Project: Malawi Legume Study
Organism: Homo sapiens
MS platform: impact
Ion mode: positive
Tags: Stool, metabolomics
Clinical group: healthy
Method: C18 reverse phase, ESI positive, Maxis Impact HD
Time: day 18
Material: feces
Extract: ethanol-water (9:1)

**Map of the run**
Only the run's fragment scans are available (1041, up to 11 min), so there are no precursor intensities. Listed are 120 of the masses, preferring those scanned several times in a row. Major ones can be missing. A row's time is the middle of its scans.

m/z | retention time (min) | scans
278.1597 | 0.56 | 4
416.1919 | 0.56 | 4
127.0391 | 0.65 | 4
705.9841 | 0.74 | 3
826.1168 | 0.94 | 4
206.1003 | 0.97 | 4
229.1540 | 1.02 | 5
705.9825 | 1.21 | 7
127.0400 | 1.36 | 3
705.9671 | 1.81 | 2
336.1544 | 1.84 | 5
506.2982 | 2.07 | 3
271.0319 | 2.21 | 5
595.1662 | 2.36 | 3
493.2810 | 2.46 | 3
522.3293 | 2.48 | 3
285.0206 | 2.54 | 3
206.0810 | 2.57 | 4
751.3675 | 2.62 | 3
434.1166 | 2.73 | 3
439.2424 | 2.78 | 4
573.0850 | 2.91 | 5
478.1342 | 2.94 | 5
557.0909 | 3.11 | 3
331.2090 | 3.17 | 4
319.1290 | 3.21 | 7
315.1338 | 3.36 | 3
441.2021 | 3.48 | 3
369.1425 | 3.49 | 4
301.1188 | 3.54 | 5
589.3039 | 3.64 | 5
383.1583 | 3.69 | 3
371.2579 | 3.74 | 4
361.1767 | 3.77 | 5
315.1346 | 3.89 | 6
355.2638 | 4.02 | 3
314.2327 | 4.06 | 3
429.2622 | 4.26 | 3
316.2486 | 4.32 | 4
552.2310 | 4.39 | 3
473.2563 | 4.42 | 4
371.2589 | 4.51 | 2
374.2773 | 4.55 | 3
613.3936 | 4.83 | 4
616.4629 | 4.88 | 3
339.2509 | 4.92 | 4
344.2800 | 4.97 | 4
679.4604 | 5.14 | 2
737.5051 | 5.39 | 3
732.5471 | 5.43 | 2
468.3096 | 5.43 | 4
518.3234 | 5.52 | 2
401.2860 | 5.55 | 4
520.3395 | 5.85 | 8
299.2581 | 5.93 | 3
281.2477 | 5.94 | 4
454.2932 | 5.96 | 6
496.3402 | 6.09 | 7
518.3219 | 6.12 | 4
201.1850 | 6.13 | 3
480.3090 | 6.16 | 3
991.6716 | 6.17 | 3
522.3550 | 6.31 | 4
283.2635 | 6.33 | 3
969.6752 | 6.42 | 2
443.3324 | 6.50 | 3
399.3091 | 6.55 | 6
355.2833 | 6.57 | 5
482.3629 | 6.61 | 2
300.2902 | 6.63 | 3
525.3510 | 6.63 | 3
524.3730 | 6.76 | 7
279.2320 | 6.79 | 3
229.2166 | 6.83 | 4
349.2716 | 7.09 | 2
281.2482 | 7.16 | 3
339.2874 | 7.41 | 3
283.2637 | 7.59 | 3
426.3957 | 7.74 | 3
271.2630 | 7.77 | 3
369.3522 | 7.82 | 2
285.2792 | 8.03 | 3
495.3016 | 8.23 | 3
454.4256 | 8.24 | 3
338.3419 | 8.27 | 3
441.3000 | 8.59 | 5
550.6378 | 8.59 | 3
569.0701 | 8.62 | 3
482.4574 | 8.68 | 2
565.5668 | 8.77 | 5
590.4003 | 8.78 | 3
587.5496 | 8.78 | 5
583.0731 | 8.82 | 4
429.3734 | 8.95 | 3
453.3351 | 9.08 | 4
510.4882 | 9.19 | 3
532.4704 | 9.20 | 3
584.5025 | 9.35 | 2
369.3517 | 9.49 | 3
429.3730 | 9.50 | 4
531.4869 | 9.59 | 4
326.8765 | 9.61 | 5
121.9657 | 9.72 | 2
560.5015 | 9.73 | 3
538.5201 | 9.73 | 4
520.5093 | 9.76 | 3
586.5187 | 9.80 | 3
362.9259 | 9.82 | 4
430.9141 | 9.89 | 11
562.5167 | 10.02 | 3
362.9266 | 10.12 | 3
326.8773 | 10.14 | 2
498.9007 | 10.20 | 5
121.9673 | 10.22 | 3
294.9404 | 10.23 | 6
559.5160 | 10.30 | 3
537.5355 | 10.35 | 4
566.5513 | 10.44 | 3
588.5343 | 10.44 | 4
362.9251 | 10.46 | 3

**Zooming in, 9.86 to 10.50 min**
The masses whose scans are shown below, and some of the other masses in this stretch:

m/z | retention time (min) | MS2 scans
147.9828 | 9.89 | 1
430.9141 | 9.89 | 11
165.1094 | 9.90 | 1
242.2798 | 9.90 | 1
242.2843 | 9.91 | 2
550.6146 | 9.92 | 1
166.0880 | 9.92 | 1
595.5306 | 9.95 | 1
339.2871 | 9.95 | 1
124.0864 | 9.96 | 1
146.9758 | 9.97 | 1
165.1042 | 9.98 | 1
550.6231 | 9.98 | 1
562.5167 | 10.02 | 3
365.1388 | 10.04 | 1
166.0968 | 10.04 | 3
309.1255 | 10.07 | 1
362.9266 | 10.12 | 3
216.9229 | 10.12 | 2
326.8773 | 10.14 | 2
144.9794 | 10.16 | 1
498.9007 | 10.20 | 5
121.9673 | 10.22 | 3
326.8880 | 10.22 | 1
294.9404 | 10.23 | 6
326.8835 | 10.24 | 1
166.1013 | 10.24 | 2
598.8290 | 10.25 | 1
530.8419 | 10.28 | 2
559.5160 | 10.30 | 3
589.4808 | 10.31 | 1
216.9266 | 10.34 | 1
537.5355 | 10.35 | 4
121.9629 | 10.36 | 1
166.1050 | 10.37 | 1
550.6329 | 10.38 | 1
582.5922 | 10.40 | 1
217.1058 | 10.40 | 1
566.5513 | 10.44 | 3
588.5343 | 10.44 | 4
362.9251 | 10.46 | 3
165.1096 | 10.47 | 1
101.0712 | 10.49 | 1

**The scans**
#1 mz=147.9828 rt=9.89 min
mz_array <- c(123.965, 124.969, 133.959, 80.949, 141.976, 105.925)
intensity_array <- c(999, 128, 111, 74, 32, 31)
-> Reads as inorganic or metal-containing ion. (p = 0.80)

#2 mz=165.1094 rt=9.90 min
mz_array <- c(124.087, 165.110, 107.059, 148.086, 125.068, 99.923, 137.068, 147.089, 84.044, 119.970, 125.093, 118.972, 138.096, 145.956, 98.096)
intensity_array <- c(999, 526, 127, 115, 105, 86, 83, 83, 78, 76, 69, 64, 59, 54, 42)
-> Formula: undetermined. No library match.

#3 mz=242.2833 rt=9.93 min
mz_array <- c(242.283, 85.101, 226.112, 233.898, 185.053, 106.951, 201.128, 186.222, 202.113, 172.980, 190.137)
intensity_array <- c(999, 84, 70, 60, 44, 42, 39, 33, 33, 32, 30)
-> Tentative composition C16H36N+.

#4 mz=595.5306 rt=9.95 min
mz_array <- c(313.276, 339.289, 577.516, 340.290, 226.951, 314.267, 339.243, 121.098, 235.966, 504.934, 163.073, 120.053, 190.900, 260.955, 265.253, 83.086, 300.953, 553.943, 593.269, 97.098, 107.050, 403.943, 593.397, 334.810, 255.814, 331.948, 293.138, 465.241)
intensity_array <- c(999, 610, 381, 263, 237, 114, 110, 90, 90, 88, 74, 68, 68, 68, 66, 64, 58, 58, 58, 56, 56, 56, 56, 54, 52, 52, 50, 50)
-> Ion formula C37H71O5+; adduct and structure open.

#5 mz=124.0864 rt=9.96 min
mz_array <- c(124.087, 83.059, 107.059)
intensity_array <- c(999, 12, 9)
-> Ion formula C6H10N3+; adduct and structure open. This scan alone may not settle the call.

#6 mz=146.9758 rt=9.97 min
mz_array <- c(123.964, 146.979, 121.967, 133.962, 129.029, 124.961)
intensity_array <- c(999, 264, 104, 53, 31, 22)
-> Reads as inorganic or metal-containing ion. (p = 0.80)

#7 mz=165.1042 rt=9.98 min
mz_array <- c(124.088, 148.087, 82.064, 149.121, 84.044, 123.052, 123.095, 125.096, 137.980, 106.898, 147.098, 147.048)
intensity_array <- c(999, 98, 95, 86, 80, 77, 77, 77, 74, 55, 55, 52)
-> Formula: undetermined. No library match.

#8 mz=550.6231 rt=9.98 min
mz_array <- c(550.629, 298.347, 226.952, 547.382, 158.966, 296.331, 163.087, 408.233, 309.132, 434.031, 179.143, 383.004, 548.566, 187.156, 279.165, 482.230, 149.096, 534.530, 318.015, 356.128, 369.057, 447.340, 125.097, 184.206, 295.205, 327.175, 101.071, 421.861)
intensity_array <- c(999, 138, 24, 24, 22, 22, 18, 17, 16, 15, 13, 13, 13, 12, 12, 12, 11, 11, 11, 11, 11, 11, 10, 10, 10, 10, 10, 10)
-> Small ions: 149.096 C10H13O+, 125.097 C8H13O+, 101.071 C4H9N2O+. Formula: undetermined. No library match.

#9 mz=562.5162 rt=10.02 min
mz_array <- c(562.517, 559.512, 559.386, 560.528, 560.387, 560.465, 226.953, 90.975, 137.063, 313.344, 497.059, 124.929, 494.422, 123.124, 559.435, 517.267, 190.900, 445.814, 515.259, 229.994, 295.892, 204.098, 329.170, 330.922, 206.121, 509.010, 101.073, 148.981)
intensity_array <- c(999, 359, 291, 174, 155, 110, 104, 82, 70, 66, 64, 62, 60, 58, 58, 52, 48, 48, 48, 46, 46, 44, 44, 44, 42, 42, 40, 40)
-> Tentative composition C36H68NO3+. This scan alone may not settle the call.

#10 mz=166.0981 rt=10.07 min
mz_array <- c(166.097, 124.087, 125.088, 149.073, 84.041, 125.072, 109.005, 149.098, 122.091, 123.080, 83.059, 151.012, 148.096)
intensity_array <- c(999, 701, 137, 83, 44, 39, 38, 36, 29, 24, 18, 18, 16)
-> Ion C8H12N3O+, likely [M+H]+ of C8H11N3O; structure open. This scan alone may not settle the call. (p = 0.87).
Annotated peaks:
m/z 124.087 C6H10N3+ (C2H2O lost)
m/z 166.097 C8H12N3O+ (precursor)
Structure candidates for C8H11N3O [M+H]+, most likely first:
N-(2,5-dimethylpyrimidin-4-yl)acetamide, CC(=O)Nc1nc(C)ncc1C (in silico): 0.06
CC(=O)Nc1cnc(C)nc1C (in silico): 0.05
1-(4,6-dimethyl-1,3,5-triazin-2-yl)propan-2-one, CC(=O)Cc1nc(C)nc(C)n1: 0.03
not listed: 0.86

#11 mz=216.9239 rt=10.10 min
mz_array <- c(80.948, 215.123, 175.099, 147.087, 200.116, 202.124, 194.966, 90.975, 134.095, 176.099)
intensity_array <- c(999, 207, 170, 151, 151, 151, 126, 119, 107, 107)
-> Reads as salt cluster ion (C2O2ClF3Na3+). This scan alone may not settle the call. (p = 0.95)

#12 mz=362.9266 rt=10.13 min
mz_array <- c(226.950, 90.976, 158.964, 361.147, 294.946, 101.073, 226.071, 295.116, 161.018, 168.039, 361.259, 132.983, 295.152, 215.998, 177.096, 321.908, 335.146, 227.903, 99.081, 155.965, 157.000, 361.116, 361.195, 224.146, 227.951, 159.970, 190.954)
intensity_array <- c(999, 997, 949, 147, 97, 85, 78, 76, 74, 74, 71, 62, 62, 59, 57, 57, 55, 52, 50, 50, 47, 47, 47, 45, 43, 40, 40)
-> Reads as salt cluster ion. (p = 0.80)

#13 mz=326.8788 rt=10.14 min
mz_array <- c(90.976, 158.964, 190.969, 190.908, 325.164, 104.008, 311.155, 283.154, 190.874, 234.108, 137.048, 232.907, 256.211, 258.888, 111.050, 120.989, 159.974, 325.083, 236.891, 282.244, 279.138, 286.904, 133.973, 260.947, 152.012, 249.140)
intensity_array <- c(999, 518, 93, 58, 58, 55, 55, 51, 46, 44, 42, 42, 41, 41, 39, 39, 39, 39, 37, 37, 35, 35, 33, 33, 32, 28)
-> Reads as salt cluster ion (C2H4O4Cl2F3Na3K+). (p = 0.97)

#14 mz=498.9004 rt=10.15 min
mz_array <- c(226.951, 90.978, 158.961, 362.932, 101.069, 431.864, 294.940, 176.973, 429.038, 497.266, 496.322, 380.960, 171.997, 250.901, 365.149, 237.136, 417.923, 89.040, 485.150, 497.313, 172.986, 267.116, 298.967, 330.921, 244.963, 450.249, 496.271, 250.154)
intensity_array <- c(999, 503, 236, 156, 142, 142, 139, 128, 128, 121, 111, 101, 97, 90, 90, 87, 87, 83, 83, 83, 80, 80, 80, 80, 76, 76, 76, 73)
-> Reads as salt cluster ion. This scan alone may not settle the call. (p = 0.73)

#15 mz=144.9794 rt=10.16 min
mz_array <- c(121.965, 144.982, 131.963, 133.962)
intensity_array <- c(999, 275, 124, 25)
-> Reads as inorganic or metal-containing ion. (p = 0.80)

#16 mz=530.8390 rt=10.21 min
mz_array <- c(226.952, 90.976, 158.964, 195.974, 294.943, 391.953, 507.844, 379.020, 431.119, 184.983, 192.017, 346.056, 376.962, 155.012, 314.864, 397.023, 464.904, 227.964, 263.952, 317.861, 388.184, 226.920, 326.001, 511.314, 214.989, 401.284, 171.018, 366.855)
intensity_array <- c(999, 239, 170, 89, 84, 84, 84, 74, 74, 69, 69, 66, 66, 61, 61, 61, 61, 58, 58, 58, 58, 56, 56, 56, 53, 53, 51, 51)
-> Reads as salt cluster ion (C5H9O12Cl2Na7K+). This scan alone may not settle the call. (p = 0.84)

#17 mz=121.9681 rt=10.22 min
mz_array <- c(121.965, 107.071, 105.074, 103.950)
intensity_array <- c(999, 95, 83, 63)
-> Reads as inorganic or metal-containing ion. This scan alone may not settle the call. (p = 0.61)

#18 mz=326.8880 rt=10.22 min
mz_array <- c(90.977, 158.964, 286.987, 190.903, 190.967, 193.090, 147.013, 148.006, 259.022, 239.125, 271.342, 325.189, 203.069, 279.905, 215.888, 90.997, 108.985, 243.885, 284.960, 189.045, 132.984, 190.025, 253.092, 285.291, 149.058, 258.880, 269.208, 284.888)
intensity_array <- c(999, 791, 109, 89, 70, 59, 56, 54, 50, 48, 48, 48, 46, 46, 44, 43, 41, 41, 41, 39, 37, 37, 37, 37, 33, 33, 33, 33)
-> Reads as inorganic or metal-containing ion. (p = 0.80)

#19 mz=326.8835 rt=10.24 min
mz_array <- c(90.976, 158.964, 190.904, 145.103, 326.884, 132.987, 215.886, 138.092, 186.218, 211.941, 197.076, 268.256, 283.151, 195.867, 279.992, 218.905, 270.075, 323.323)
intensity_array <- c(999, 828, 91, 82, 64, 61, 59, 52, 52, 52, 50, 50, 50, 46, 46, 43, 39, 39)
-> Reads as inorganic or metal-containing ion. This scan alone may not settle the call. (p = 0.75)

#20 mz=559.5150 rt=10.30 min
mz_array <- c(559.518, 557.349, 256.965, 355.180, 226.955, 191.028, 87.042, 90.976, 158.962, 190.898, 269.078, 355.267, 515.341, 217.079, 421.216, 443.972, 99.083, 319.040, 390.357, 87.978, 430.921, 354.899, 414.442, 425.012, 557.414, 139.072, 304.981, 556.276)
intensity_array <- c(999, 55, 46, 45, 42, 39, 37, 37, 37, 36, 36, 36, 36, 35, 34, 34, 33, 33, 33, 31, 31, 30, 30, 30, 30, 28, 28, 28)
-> Tentative composition C34H68N2NaO2+. This ion alone may not settle the call.

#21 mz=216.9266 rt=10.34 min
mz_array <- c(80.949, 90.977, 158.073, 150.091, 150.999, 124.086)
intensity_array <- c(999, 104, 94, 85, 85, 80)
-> Reads as salt cluster ion (C2O2ClF3Na3+). (p = 0.97)

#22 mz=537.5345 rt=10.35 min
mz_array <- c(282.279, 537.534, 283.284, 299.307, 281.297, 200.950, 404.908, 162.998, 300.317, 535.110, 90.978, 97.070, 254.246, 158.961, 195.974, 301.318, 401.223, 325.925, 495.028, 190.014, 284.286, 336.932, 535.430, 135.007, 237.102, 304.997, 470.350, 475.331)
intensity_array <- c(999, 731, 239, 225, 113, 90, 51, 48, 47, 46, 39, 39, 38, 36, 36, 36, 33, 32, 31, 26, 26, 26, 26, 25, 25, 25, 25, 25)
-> Ion C34H69N2O2+, likely [M+H]+ of C34H68N2O2; structure open. This scan alone may not settle the call. (p = 0.74).
Annotated peaks:
m/z 282.279 C18H36NO+
m/z 537.534 C34H69N2O2+ (precursor)
Structure candidates for C34H68N2O2 [M+H]+, most likely first:
N-[2-(hexadecanoylamino)ethyl]hexadecanamide, CCCCCCCCCCCCCCCC(=O)NCCNC(=O)CCCCCCCCCCCCCCC: 0.18
2-hexyl-N-[2-(2-hexyldecanoylamino)ethyl]decanamide, CCCCCCCCC(CCCCCC)C(=O)NCCNC(=O)C(CCCCCC)CCCCCCCC: 0.04
not listed: 0.78

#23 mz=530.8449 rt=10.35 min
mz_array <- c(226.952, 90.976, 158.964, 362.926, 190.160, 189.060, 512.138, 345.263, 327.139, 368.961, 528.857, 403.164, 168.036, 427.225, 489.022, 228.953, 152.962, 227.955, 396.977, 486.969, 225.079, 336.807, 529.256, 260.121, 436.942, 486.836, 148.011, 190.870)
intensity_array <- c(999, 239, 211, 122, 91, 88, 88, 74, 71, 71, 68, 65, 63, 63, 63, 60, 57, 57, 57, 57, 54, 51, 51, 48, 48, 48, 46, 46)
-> Reads as inorganic or metal-containing ion. This scan alone may not settle the call. (p = 0.78)

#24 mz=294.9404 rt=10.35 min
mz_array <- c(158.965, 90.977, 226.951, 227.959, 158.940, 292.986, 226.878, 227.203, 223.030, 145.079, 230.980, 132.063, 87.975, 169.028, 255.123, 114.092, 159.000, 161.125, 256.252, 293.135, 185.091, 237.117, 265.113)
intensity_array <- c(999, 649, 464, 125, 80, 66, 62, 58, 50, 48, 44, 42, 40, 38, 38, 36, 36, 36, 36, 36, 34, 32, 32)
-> Reads as salt cluster ion. (p = 0.97)

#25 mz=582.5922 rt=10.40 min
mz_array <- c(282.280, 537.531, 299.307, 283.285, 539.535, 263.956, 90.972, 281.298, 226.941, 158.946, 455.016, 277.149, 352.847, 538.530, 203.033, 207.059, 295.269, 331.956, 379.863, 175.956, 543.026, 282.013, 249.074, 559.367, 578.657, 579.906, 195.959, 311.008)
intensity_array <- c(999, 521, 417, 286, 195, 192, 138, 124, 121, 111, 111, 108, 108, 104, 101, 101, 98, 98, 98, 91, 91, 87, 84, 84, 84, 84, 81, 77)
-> Tentative composition C36H76N3O2+. This scan alone may not settle the call.

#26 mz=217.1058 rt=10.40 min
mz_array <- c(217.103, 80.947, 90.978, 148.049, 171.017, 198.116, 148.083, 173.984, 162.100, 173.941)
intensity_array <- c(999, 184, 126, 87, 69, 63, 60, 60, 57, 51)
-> Reads as inorganic or metal-containing ion. This scan alone may not settle the call. (p = 0.76)

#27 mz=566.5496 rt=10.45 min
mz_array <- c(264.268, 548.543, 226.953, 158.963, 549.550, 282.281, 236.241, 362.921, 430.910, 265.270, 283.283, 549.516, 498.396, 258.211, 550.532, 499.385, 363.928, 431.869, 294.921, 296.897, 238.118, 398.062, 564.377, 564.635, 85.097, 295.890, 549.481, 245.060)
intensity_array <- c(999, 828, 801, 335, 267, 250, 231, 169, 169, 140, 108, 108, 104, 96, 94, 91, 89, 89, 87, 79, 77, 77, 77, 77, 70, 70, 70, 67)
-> Ion formula C36H72NO3+; adduct and structure open. This scan alone may not settle the call.

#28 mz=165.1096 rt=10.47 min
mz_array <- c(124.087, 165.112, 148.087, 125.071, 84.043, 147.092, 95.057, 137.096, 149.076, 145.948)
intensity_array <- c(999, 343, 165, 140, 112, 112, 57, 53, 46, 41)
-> Formula: undetermined. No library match.

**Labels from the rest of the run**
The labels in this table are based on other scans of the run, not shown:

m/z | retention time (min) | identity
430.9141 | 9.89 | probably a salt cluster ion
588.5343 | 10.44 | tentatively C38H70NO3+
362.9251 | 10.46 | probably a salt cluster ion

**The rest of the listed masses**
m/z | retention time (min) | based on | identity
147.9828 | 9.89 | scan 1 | probably an inorganic or metal-containing ion
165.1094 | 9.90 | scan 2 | unlabelled
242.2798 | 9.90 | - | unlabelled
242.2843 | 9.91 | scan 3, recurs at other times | tentatively C16H36N+ (perhaps background, or a peak's tail)
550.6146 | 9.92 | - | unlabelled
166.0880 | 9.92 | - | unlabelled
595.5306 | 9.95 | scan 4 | probably C37H71O5+
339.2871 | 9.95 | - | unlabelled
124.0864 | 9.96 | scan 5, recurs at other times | probably C6H10N3+ (perhaps background, or a peak's tail)
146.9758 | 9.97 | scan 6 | probably an inorganic or metal-containing ion
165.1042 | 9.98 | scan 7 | unlabelled
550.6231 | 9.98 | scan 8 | unlabelled
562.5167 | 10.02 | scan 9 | tentatively C36H68NO3+
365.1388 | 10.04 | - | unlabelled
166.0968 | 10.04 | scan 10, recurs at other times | probably C8H11N3O [M+H]+ (perhaps background, or a peak's tail)
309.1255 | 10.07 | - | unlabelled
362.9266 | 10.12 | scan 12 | probably a salt cluster ion
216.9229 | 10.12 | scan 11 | probably a salt cluster ion
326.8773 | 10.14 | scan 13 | probably a salt cluster ion
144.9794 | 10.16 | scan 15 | probably an inorganic or metal-containing ion
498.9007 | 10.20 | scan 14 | probably a salt cluster ion
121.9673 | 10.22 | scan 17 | probably an inorganic or metal-containing ion
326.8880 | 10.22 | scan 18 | probably an inorganic or metal-containing ion
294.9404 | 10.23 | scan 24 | probably a salt cluster ion
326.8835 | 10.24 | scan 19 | probably an inorganic or metal-containing ion
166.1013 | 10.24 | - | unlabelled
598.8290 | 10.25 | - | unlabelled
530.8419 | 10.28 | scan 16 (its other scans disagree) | probably a salt cluster ion
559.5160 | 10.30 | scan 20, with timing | probably [M+Na]+ of the molecule that gives 537.5355 (C34H68N2O2)
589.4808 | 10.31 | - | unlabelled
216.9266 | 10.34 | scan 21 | probably a salt cluster ion
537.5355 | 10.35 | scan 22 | probably C34H68N2O2 [M+H]+
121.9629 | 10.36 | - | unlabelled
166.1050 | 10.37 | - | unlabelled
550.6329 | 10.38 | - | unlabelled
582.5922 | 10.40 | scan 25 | tentatively C36H76N3O2+
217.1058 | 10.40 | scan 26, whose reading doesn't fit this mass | unlabelled
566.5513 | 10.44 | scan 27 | probably C36H72NO3+
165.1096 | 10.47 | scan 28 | unlabelled
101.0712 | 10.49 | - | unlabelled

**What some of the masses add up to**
- At 10.35 min, 2 masses probably come from one molecule, C34H68N2O2: 537.5355 [M+H]+ and 559.5160 [M+Na]+.